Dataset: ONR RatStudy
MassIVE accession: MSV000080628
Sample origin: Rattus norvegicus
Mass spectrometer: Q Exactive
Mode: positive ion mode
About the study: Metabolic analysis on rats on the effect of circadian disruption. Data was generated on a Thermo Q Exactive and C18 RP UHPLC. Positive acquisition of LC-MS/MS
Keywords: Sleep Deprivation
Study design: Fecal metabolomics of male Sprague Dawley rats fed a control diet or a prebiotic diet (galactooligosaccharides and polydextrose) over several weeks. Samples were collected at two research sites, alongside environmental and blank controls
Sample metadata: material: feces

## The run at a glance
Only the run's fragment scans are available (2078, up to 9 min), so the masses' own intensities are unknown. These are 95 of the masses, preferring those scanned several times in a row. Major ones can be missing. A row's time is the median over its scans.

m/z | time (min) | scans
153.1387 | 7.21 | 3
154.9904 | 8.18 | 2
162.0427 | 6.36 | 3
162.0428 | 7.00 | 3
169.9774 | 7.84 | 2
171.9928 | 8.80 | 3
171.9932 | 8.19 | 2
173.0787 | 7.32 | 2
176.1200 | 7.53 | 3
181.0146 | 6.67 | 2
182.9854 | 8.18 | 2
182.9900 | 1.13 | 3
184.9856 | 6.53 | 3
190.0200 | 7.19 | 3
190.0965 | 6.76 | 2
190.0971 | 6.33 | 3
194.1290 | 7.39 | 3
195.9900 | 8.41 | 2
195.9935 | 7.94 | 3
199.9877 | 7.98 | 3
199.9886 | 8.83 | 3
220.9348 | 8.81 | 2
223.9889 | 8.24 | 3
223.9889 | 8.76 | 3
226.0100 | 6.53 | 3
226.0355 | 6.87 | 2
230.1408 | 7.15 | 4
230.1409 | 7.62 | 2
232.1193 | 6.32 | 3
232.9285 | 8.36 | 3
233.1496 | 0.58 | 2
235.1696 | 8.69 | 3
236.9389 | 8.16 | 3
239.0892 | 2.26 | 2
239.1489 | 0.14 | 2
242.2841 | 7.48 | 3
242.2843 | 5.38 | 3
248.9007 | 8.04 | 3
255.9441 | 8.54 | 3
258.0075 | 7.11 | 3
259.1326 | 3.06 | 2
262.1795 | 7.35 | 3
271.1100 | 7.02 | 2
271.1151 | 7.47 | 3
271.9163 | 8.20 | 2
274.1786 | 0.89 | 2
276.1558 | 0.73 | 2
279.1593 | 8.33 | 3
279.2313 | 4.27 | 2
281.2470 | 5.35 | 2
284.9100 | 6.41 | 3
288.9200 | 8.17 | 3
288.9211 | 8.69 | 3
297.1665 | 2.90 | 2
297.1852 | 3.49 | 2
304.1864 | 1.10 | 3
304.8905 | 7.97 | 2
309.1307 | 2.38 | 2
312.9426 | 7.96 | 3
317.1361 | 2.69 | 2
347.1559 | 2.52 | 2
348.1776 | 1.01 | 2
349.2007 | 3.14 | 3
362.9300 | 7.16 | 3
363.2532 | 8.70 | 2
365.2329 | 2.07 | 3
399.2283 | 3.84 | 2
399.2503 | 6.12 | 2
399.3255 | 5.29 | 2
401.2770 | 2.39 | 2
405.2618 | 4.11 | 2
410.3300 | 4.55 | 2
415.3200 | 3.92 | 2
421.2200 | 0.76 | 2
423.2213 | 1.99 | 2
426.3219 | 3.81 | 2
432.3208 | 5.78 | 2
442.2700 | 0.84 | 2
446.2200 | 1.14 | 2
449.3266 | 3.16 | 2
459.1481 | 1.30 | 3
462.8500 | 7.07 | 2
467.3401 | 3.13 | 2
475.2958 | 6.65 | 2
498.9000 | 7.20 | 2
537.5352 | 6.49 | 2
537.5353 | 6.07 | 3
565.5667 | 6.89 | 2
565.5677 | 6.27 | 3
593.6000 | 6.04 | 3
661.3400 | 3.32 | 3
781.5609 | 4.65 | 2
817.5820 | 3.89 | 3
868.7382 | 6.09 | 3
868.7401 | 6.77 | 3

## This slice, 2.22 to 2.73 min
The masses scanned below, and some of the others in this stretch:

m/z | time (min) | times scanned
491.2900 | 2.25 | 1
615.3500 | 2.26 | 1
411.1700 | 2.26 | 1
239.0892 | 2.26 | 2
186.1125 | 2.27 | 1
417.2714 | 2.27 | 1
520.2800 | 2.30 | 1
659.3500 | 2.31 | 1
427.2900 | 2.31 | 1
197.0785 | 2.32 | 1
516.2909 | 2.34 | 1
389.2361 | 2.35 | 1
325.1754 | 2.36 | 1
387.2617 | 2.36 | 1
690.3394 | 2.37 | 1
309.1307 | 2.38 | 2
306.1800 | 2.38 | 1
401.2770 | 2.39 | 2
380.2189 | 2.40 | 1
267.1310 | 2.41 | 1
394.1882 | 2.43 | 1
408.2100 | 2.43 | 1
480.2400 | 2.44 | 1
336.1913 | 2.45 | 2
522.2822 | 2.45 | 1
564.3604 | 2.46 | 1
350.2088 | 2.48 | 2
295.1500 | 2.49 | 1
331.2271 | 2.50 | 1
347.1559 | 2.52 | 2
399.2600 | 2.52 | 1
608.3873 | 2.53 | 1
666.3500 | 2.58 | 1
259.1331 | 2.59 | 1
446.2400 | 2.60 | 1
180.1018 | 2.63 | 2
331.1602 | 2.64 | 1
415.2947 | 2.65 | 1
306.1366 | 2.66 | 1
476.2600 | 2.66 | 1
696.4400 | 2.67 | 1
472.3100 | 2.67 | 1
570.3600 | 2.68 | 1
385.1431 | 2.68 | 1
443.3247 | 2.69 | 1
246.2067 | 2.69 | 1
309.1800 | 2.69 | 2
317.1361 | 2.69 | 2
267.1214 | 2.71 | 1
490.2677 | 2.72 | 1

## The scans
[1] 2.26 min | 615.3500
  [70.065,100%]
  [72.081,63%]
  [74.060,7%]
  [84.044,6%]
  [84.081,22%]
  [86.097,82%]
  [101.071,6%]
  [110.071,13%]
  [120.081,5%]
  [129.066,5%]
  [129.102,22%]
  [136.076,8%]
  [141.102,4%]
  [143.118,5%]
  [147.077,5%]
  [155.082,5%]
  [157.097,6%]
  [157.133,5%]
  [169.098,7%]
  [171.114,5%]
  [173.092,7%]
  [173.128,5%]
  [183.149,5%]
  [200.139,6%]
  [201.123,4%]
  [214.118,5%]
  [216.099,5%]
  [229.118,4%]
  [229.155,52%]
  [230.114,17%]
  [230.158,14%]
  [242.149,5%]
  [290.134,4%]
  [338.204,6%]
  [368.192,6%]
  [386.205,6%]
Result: Fragments with one fitting formula: 173.092 C7H13N2O3+, 120.081 C8H10N+, 101.071 C4H9N2O+, 86.097 C5H12N+, 84.081 C5H10N+, 84.044 C4H6NO+, 74.060 C3H8NO+, 72.081 C4H10N+, 70.065 C4H8N+. Possible markers: 86.097 (leucine or isoleucine immonium), 84.081 (lysine or pipecolate immonium), 70.065 (proline immonium). Formula: undetermined. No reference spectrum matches.

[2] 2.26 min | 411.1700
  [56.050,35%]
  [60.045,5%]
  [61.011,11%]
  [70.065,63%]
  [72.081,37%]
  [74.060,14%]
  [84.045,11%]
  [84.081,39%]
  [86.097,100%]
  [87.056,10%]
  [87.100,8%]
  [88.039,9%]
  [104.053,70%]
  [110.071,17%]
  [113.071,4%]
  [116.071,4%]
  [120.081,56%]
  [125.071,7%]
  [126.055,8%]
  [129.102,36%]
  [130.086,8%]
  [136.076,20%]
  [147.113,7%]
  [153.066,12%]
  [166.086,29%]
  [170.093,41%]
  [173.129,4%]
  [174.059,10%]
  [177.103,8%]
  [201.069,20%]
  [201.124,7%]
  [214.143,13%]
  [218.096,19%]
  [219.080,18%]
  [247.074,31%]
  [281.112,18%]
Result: Ion C18H27N4O5S+, likely [M+H]+ of C18H26N4O5S; structure open. Likely class: Polypeptides.
Annotated peaks:
- m/z 56.050 C3H6N+
- m/z 60.045 C2H6NO+
- m/z 61.011 C2H5S+
- m/z 70.065 C4H8N+
- m/z 72.081 C4H10N+
- m/z 74.060 C3H8NO+
- m/z 84.045 C4H6NO+
- m/z 84.081 C5H10N+
- m/z 86.097 C5H12N+
- m/z 87.056 C3H7N2O+
- m/z 88.039 C3H6NO2+
- m/z 104.053 C4H10NS+
- m/z 110.071 C5H8N3+
- m/z 113.071 C5H9N2O+
- m/z 116.071 C5H10NO2+
- m/z 120.081 C8H10N+
- m/z 125.071 C6H9N2O+
- m/z 126.055 C6H8NO2+
- m/z 129.102 C6H13N2O+
- m/z 130.086 C6H12NO2+
- m/z 136.076 C8H10NO+
- m/z 147.113 C6H15N2O2+
- m/z 153.066 C7H9N2O2+
- m/z 166.086 C9H12NO2+
- m/z 170.093 C7H12N3O2+
- m/z 173.129 C8H17N2O2+
- m/z 174.059 C7H12NO2S+
- m/z 177.103 C10H13N2O+
- m/z 201.124 C9H17N2O3+
- m/z 214.143 C11H20NO3+

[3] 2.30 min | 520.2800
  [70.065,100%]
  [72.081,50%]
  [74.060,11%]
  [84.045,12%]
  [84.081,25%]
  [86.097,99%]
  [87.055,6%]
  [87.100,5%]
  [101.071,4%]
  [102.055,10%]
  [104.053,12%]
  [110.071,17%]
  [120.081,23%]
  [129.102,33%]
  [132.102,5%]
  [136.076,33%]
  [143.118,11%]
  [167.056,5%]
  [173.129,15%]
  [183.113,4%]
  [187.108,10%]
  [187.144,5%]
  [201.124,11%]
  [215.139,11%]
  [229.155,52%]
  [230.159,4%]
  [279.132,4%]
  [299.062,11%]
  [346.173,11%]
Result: Ion C25H38N5O7+, likely [M+H]+ of C25H37N5O7; structure open.
Annotated peaks:
- m/z 70.065 C4H8N+
- m/z 72.081 C4H10N+
- m/z 74.060 C3H8NO+
- m/z 84.045 C4H6NO+
- m/z 84.081 C5H10N+
- m/z 86.097 C5H12N+
- m/z 87.055 C3H7N2O+
- m/z 101.071 C4H9N2O+
- m/z 102.055 C4H8NO2+
- m/z 110.071 C5H8N3+
- m/z 120.081 C8H10N+
- m/z 129.102 C6H13N2O+
- m/z 132.102 C6H14NO2+
- m/z 136.076 C8H10NO+
- m/z 143.118 C7H15N2O+
- m/z 173.129 C8H17N2O2+
- m/z 183.113 C9H15N2O2+
- m/z 187.108 C8H15N2O3+
- m/z 187.144 C9H19N2O2+
- m/z 201.124 C9H17N2O3+
- m/z 215.139 C10H19N2O3+
- m/z 229.155 C11H21N2O3+
- m/z 299.062 C10H11N4O7+
- m/z 346.173 C13H24N5O6+

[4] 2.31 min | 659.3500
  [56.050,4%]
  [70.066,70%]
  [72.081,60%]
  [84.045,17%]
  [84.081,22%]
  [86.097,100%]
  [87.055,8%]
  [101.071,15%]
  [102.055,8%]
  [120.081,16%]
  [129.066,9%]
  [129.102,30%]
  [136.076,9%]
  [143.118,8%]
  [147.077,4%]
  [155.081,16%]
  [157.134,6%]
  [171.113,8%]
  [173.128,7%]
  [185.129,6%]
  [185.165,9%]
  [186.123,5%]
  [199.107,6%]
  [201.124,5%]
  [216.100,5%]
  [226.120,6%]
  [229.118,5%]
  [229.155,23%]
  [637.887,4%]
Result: Fragments with one fitting formula: 120.081 C8H10N+, 102.055 C4H8NO2+, 101.071 C4H9N2O+, 87.055 C3H7N2O+, 86.097 C5H12N+, 84.081 C5H10N+, 84.045 C4H6NO+, 72.081 C4H10N+, 70.066 C4H8N+. Possible markers: 120.081 (phenylalanine immonium), 86.097 (leucine or isoleucine immonium), 84.081 (lysine or pipecolate immonium). Tentative formulas, best first: C40H48N2NaO5+ 0.11. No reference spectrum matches.

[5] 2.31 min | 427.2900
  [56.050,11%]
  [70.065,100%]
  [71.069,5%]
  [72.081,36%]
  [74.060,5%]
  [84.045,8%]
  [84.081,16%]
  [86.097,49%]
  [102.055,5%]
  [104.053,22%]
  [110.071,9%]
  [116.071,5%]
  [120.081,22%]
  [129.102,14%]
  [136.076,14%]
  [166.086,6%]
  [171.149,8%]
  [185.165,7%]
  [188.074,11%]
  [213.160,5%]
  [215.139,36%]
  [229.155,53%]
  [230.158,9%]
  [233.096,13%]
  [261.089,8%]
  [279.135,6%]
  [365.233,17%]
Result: Ion C21H39N4O5+, likely [M+H]+ of C21H38N4O5; structure open.
Annotated peaks:
- m/z 56.050 C3H6N+
- m/z 70.065 C4H8N+
- m/z 72.081 C4H10N+
- m/z 74.060 C3H8NO+
- m/z 84.045 C4H6NO+
- m/z 84.081 C5H10N+
- m/z 86.097 C5H12N+
- m/z 102.055 C4H8NO2+
- m/z 110.071 C5H8N3+
- m/z 116.071 C5H10NO2+
- m/z 120.081 C8H10N+
- m/z 129.102 C6H13N2O+
- m/z 136.076 C8H10NO+
- m/z 166.086 C9H12NO2+
- m/z 171.149 C9H19N2O+
- m/z 185.165 C10H21N2O+
- m/z 213.160 C11H21N2O2+
- m/z 215.139 C10H19N2O3+
- m/z 229.155 C11H21N2O3+
- m/z 233.096 C17H13O+

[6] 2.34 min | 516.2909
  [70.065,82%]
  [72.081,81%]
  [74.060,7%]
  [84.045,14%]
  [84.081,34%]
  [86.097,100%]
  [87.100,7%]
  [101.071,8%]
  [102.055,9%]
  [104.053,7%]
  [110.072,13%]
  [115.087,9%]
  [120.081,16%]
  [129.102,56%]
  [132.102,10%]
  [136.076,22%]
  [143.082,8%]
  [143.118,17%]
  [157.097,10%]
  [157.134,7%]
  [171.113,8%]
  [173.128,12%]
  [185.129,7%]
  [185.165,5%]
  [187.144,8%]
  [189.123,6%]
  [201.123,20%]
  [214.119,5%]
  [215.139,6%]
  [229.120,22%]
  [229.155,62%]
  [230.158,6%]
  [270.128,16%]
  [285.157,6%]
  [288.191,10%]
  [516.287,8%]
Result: Fragments with one fitting formula: 120.081 C8H10N+, 115.087 C5H11N2O+, 102.055 C4H8NO2+, 101.071 C4H9N2O+, 86.097 C5H12N+, 84.081 C5H10N+, 84.045 C4H6NO+, 74.060 C3H8NO+, 72.081 C4H10N+, 70.065 C4H8N+. Possible markers: 120.081 (phenylalanine immonium), 86.097 (leucine or isoleucine immonium), 84.081 (lysine or pipecolate immonium). Formula: undetermined. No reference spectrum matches.

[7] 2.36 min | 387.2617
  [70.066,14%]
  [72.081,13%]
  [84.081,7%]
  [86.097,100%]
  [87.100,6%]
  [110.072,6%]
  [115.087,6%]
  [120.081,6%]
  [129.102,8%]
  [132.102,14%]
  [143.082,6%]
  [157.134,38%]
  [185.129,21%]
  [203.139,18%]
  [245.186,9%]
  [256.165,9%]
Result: Ion C18H35N4O5+, likely [M+H]+ of C18H34N4O5; structure open.
Annotated peaks:
- m/z 70.066 C4H8N+
- m/z 72.081 C4H10N+
- m/z 84.081 C5H10N+
- m/z 86.097 C5H12N+
- m/z 110.072 C5H8N3+
- m/z 115.087 C5H11N2O+
- m/z 120.081 C8H10N+
- m/z 129.102 C6H13N2O+
- m/z 132.102 C6H14NO2+
- m/z 143.082 C6H11N2O2+
- m/z 157.134 C8H17N2O+
- m/z 185.129 C9H17N2O2+
- m/z 203.139 C9H19N2O3+
- m/z 245.186 C12H25N2O3+
- m/z 256.165 C12H22N3O3+
Possible structures for C18H34N4O5 [M+H]+ (probability):
- CCC(C)C(N)C(=O)NC(C)C(=O)NC(C)C(=O)NC(C(=O)O)C(C)CC 9%
- CCC(C)C(NC(=O)C(NC(=O)C(C)NC(=O)C(C)N)C(C)CC)C(=O)O 6%
- CCC(C)C(NC(=O)C(C)NC(=O)C(C)NC(=O)C(N)CC(C)C)C(=O)O (in silico) 3%
- none of these 82%

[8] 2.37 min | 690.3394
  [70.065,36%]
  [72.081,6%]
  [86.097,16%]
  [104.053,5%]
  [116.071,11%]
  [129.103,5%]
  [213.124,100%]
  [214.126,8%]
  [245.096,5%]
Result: Composition C30H52N5O11S+; not identified further.
Annotated peaks:
- m/z 70.065 C4H8N+
- m/z 72.081 C4H10N+
- m/z 86.097 C5H12N+
- m/z 104.053 C4H10NS+
- m/z 116.071 C5H10NO2+
- m/z 129.103 C6H13N2O+
- m/z 213.124 C10H17N2O3+

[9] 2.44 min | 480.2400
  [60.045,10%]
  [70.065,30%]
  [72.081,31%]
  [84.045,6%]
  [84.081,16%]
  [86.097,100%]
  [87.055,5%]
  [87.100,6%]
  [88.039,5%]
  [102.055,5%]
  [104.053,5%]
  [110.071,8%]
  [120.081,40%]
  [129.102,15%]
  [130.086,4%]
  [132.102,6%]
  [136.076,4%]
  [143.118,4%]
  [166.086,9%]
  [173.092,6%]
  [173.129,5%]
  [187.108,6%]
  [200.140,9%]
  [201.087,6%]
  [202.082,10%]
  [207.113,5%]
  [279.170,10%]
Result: Fragments with one fitting formula: 173.092 C7H13N2O3+, 120.081 C8H10N+, 102.055 C4H8NO2+, 86.097 C5H12N+, 84.081 C5H10N+, 84.045 C4H6NO+, 72.081 C4H10N+, 70.065 C4H8N+, 60.045 C2H6NO+. Possible markers: 120.081 (phenylalanine immonium), 86.097 (leucine or isoleucine immonium), 84.081 (lysine or pipecolate immonium). Formula: undetermined. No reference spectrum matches.

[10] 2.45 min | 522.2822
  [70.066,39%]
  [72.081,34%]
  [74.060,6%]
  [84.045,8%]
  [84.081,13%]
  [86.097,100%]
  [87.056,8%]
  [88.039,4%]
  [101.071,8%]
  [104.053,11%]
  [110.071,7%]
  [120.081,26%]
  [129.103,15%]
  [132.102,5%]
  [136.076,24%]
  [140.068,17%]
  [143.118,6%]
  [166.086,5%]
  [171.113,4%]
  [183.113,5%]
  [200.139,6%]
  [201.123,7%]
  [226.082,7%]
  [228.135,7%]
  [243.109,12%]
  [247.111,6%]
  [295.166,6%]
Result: Tentative composition C29H41NNaO6+. This spectrum alone may not be enough to confirm it.
Annotated peaks:
- m/z 70.066 C4H8N+
- m/z 72.081 C4H10N+
- m/z 74.060 C3H8NO+
- m/z 84.045 C4H6NO+
- m/z 84.081 C5H10N+
- m/z 86.097 C5H12N+
- m/z 88.039 C3H6NO2+
- m/z 120.081 C8H10N+
- m/z 132.102 C6H14NO2+
- m/z 136.076 C8H10NO+
- m/z 140.068 C5H11NNaO2+
- m/z 166.086 C9H12NO2+
- m/z 228.135 C13H19NNaO+
- m/z 295.166 C18H24NaO2+

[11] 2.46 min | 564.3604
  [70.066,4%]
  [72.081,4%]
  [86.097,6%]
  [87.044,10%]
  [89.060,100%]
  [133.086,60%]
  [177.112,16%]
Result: Composition C24H54NO13+; not identified further.
Annotated peaks:
- m/z 87.044 C4H7O2+
- m/z 89.060 C4H9O2+
- m/z 133.086 C6H13O3+
- m/z 177.112 C8H17O4+

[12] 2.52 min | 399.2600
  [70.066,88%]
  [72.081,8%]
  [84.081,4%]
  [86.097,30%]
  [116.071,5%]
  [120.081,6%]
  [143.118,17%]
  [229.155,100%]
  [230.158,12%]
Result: Ion C19H35N4O5+, likely [M+H]+ of C19H34N4O5; structure open. Likely class: Polypeptides.
Annotated peaks:
- m/z 70.066 C4H8N+
- m/z 72.081 C4H10N+
- m/z 84.081 C5H10N+
- m/z 86.097 C5H12N+
- m/z 116.071 C5H10NO2+
- m/z 120.081 C8H10N+
- m/z 143.118 C7H15N2O+
- m/z 229.155 C11H21N2O3+
Possible structures for C19H34N4O5 [M+H]+ (probability):
- CCC(C)C(NC(=O)CN)C(=O)NC(C(=O)N1CCCC1C(=O)O)C(C)CC (in silico) 7%
- CCC(C)C(NC(=O)CN)C(=O)NC(CC(C)C)C(=O)N1CCCC1C(=O)O (in silico) 6%
- none of these 87%

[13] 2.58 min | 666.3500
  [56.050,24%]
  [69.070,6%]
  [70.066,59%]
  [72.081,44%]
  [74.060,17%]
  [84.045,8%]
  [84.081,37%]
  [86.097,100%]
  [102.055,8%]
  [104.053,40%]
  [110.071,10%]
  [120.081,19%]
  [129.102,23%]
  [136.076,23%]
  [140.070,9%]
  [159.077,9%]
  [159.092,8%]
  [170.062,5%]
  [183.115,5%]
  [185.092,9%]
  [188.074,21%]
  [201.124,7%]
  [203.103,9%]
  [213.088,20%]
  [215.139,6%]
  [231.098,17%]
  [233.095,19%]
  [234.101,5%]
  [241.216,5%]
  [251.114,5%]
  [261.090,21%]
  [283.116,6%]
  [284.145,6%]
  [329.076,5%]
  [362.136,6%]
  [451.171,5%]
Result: Fragments with one fitting formula: 159.092 C10H11N2+, 120.081 C8H10N+, 102.055 C4H8NO2+, 86.097 C5H12N+, 84.081 C5H10N+, 84.045 C4H6NO+, 74.060 C3H8NO+, 72.081 C4H10N+, 70.066 C4H8N+, 69.070 C5H9+, 56.050 C3H6N+. Possible markers: 120.081 (phenylalanine immonium), 86.097 (leucine or isoleucine immonium), 84.081 (lysine or pipecolate immonium). Formula: undetermined. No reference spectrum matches.

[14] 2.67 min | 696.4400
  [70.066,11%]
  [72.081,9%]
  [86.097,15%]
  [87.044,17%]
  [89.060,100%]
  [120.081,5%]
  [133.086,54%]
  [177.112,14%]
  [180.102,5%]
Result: Tentatively HO-PEG15-OH, OCCOCCOCCOCCOCCOCCOCCOCCOCCOCCOCCOCCOCCOCCOCCO (C30H62O16, [M+NH4]+).
Annotated peaks:
- m/z 87.044 C4H7O2+
- m/z 89.060 C4H9O2+
- m/z 133.086 C6H13O3+
- m/z 177.112 C8H17O4+
- m/z 180.102 C10H14NO2+
Possible structures for C30H62O16 [M+NH4]+ (probability):
- HO-PEG15-OH, OCCOCCOCCOCCOCCOCCOCCOCCOCCOCCOCCOCCOCCOCCOCCO 69%
- none of these 31%

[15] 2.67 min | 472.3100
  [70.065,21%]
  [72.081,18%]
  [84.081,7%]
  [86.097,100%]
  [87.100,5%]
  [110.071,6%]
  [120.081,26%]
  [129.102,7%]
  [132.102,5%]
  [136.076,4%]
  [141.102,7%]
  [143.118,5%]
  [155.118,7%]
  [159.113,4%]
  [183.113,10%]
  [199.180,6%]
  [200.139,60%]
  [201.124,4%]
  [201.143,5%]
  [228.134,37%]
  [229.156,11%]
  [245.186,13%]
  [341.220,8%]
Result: Ion C22H42N5O6+, likely [M+H]+ of C22H41N5O6; structure open.
Annotated peaks:
- m/z 70.065 C4H8N+
- m/z 72.081 C4H10N+
- m/z 84.081 C5H10N+
- m/z 86.097 C5H12N+
- m/z 110.071 C5H8N3+
- m/z 120.081 C8H10N+
- m/z 129.102 C6H13N2O+
- m/z 132.102 C6H14NO2+
- m/z 136.076 C8H10NO+
- m/z 141.102 C7H13N2O+
- m/z 143.118 C7H15N2O+
- m/z 155.118 C8H15N2O+
- m/z 159.113 C7H15N2O2+
- m/z 183.113 C9H15N2O2+
- m/z 199.180 C11H23N2O+
- m/z 200.139 C9H18N3O2+
- m/z 201.124 C9H17N2O3+
- m/z 228.134 C10H18N3O3+
- m/z 229.156 C11H21N2O3+
- m/z 245.186 C12H25N2O3+
- m/z 341.220 C16H29N4O4+

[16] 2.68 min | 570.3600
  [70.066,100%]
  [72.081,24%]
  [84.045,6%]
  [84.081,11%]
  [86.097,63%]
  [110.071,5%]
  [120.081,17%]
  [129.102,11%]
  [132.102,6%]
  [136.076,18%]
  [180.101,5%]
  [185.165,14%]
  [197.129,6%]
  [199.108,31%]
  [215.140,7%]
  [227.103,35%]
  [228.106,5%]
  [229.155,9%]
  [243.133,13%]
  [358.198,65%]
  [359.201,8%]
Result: Fragments with one fitting formula: 120.081 C8H10N+, 86.097 C5H12N+, 84.081 C5H10N+, 84.045 C4H6NO+, 72.081 C4H10N+, 70.066 C4H8N+. Possible markers: 120.081 (phenylalanine immonium), 86.097 (leucine or isoleucine immonium), 70.066 (proline immonium). Formula: undetermined. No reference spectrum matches.

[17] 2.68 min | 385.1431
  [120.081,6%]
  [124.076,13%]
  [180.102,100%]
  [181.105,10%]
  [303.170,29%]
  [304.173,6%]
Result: Fragments with one fitting formula: 120.081 C8H10N+. Tentative formulas, best first: C17H25N2O6S+ 0.34. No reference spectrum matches.

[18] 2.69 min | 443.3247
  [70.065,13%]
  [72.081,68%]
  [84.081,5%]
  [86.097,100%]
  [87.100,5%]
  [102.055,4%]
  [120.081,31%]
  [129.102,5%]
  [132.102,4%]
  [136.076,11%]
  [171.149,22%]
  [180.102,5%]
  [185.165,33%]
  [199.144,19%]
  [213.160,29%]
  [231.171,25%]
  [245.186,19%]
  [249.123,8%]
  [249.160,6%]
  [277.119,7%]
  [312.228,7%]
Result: Ion C22H43N4O5+, likely [M+H]+ of C22H42N4O5; structure open.
Annotated peaks:
- m/z 70.065 C4H8N+
- m/z 72.081 C4H10N+
- m/z 84.081 C5H10N+
- m/z 86.097 C5H12N+
- m/z 102.055 C4H8NO2+
- m/z 120.081 C8H10N+
- m/z 129.102 C6H13N2O+
- m/z 132.102 C6H14NO2+
- m/z 136.076 C8H10NO+
- m/z 171.149 C9H19N2O+
- m/z 180.102 C10H14NO2+
- m/z 185.165 C10H21N2O+
- m/z 199.144 C10H19N2O2+
- m/z 213.160 C11H21N2O2+
- m/z 231.171 C11H23N2O3+
- m/z 245.186 C12H25N2O3+
- m/z 312.228 C16H30N3O3+

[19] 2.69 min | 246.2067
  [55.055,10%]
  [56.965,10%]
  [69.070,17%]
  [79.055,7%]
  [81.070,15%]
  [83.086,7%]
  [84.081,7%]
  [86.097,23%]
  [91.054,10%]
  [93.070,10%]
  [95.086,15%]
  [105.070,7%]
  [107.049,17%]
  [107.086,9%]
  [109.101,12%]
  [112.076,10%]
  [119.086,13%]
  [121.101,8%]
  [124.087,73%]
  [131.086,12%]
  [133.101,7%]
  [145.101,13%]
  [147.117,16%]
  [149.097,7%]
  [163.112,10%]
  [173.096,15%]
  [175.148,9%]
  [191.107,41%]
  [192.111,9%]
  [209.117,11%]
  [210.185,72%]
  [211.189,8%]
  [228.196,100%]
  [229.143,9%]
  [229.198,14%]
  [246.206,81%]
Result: Ion C13H28NO3+, likely [M+H]+ of C13H27NO3; structure open.
Annotated peaks:
- m/z 55.055 C4H7+
- m/z 69.070 C5H9+
- m/z 79.055 C6H7+
- m/z 81.070 C6H9+
- m/z 83.086 C6H11+
- m/z 84.081 C5H10N+
- m/z 86.097 C5H12N+
- m/z 91.054 C7H7+
- m/z 93.070 C7H9+
- m/z 95.086 C7H11+
- m/z 105.070 C8H9+
- m/z 107.049 C7H7O+
- m/z 107.086 C8H11+
- m/z 109.101 C8H13+
- m/z 112.076 C6H10NO+
- m/z 119.086 C9H11+
- m/z 121.101 C9H13+
- m/z 131.086 C10H11+
- m/z 133.101 C10H13+
- m/z 147.117 C11H15+
- m/z 175.148 C13H19+
- m/z 210.185 C13H24NO+ (loss of 2 H2O)
- m/z 228.196 C13H26NO2+ (loss of H2O)
- m/z 246.206 C13H28NO3+ precursor

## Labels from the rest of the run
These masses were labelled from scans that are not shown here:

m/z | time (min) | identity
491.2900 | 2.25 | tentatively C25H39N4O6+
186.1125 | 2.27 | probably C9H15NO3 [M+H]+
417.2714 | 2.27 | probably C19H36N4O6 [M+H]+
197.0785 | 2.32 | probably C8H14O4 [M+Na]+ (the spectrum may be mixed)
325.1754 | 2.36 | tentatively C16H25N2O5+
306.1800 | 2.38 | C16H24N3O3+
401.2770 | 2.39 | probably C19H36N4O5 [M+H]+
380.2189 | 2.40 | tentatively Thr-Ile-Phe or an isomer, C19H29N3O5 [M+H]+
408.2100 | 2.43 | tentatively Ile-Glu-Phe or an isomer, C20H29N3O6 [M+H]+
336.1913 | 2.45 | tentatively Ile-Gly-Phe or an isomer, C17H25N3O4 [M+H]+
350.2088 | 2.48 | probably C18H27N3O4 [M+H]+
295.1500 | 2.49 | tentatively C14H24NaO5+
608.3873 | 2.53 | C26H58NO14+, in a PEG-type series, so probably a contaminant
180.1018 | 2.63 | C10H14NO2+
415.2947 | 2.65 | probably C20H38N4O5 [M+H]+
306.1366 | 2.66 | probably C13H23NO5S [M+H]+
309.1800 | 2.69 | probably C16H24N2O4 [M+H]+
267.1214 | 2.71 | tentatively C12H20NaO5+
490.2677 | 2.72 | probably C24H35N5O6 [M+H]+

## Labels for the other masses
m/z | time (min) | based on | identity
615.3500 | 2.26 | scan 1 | unassigned
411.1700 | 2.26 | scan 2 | probably C18H26N4O5S [M+H]+
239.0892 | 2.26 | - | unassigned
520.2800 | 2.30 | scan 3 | probably C25H37N5O7 [M+H]+
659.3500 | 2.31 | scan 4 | unassigned
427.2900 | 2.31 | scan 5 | probably C21H38N4O5 [M+H]+
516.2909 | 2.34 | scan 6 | unassigned
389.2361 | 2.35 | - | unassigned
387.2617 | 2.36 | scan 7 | probably C18H34N4O5 [M+H]+
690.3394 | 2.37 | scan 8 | C30H52N5O11S+
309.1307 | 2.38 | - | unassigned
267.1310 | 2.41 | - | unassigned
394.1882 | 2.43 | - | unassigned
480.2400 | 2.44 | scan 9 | unassigned
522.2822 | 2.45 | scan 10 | tentatively C29H41NNaO6+
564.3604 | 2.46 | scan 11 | C24H54NO13+, in a PEG-type series, so probably a contaminant
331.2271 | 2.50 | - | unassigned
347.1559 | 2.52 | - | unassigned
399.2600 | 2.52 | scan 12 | probably C19H34N4O5 [M+H]+
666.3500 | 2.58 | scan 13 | unassigned
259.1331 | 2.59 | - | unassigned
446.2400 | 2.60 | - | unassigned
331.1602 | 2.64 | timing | probably [M+Na]+ of the molecule that gives 309.1800 (C16H24N2O4)
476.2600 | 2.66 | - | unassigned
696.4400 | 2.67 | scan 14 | tentatively HO-PEG15-OH, C30H62O16 [M+NH4]+, usually a lab contaminant
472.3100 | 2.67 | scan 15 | probably C22H41N5O6 [M+H]+
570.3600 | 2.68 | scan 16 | unassigned
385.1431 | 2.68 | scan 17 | unassigned
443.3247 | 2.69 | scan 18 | probably C22H42N4O5 [M+H]+
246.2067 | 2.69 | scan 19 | probably C13H27NO3 [M+H]+
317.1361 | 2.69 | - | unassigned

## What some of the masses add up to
- At 2.69 min, 2 masses probably come from one molecule, C16H24N2O4: 309.1800 [M+H]+ and 331.1602 [M+Na]+.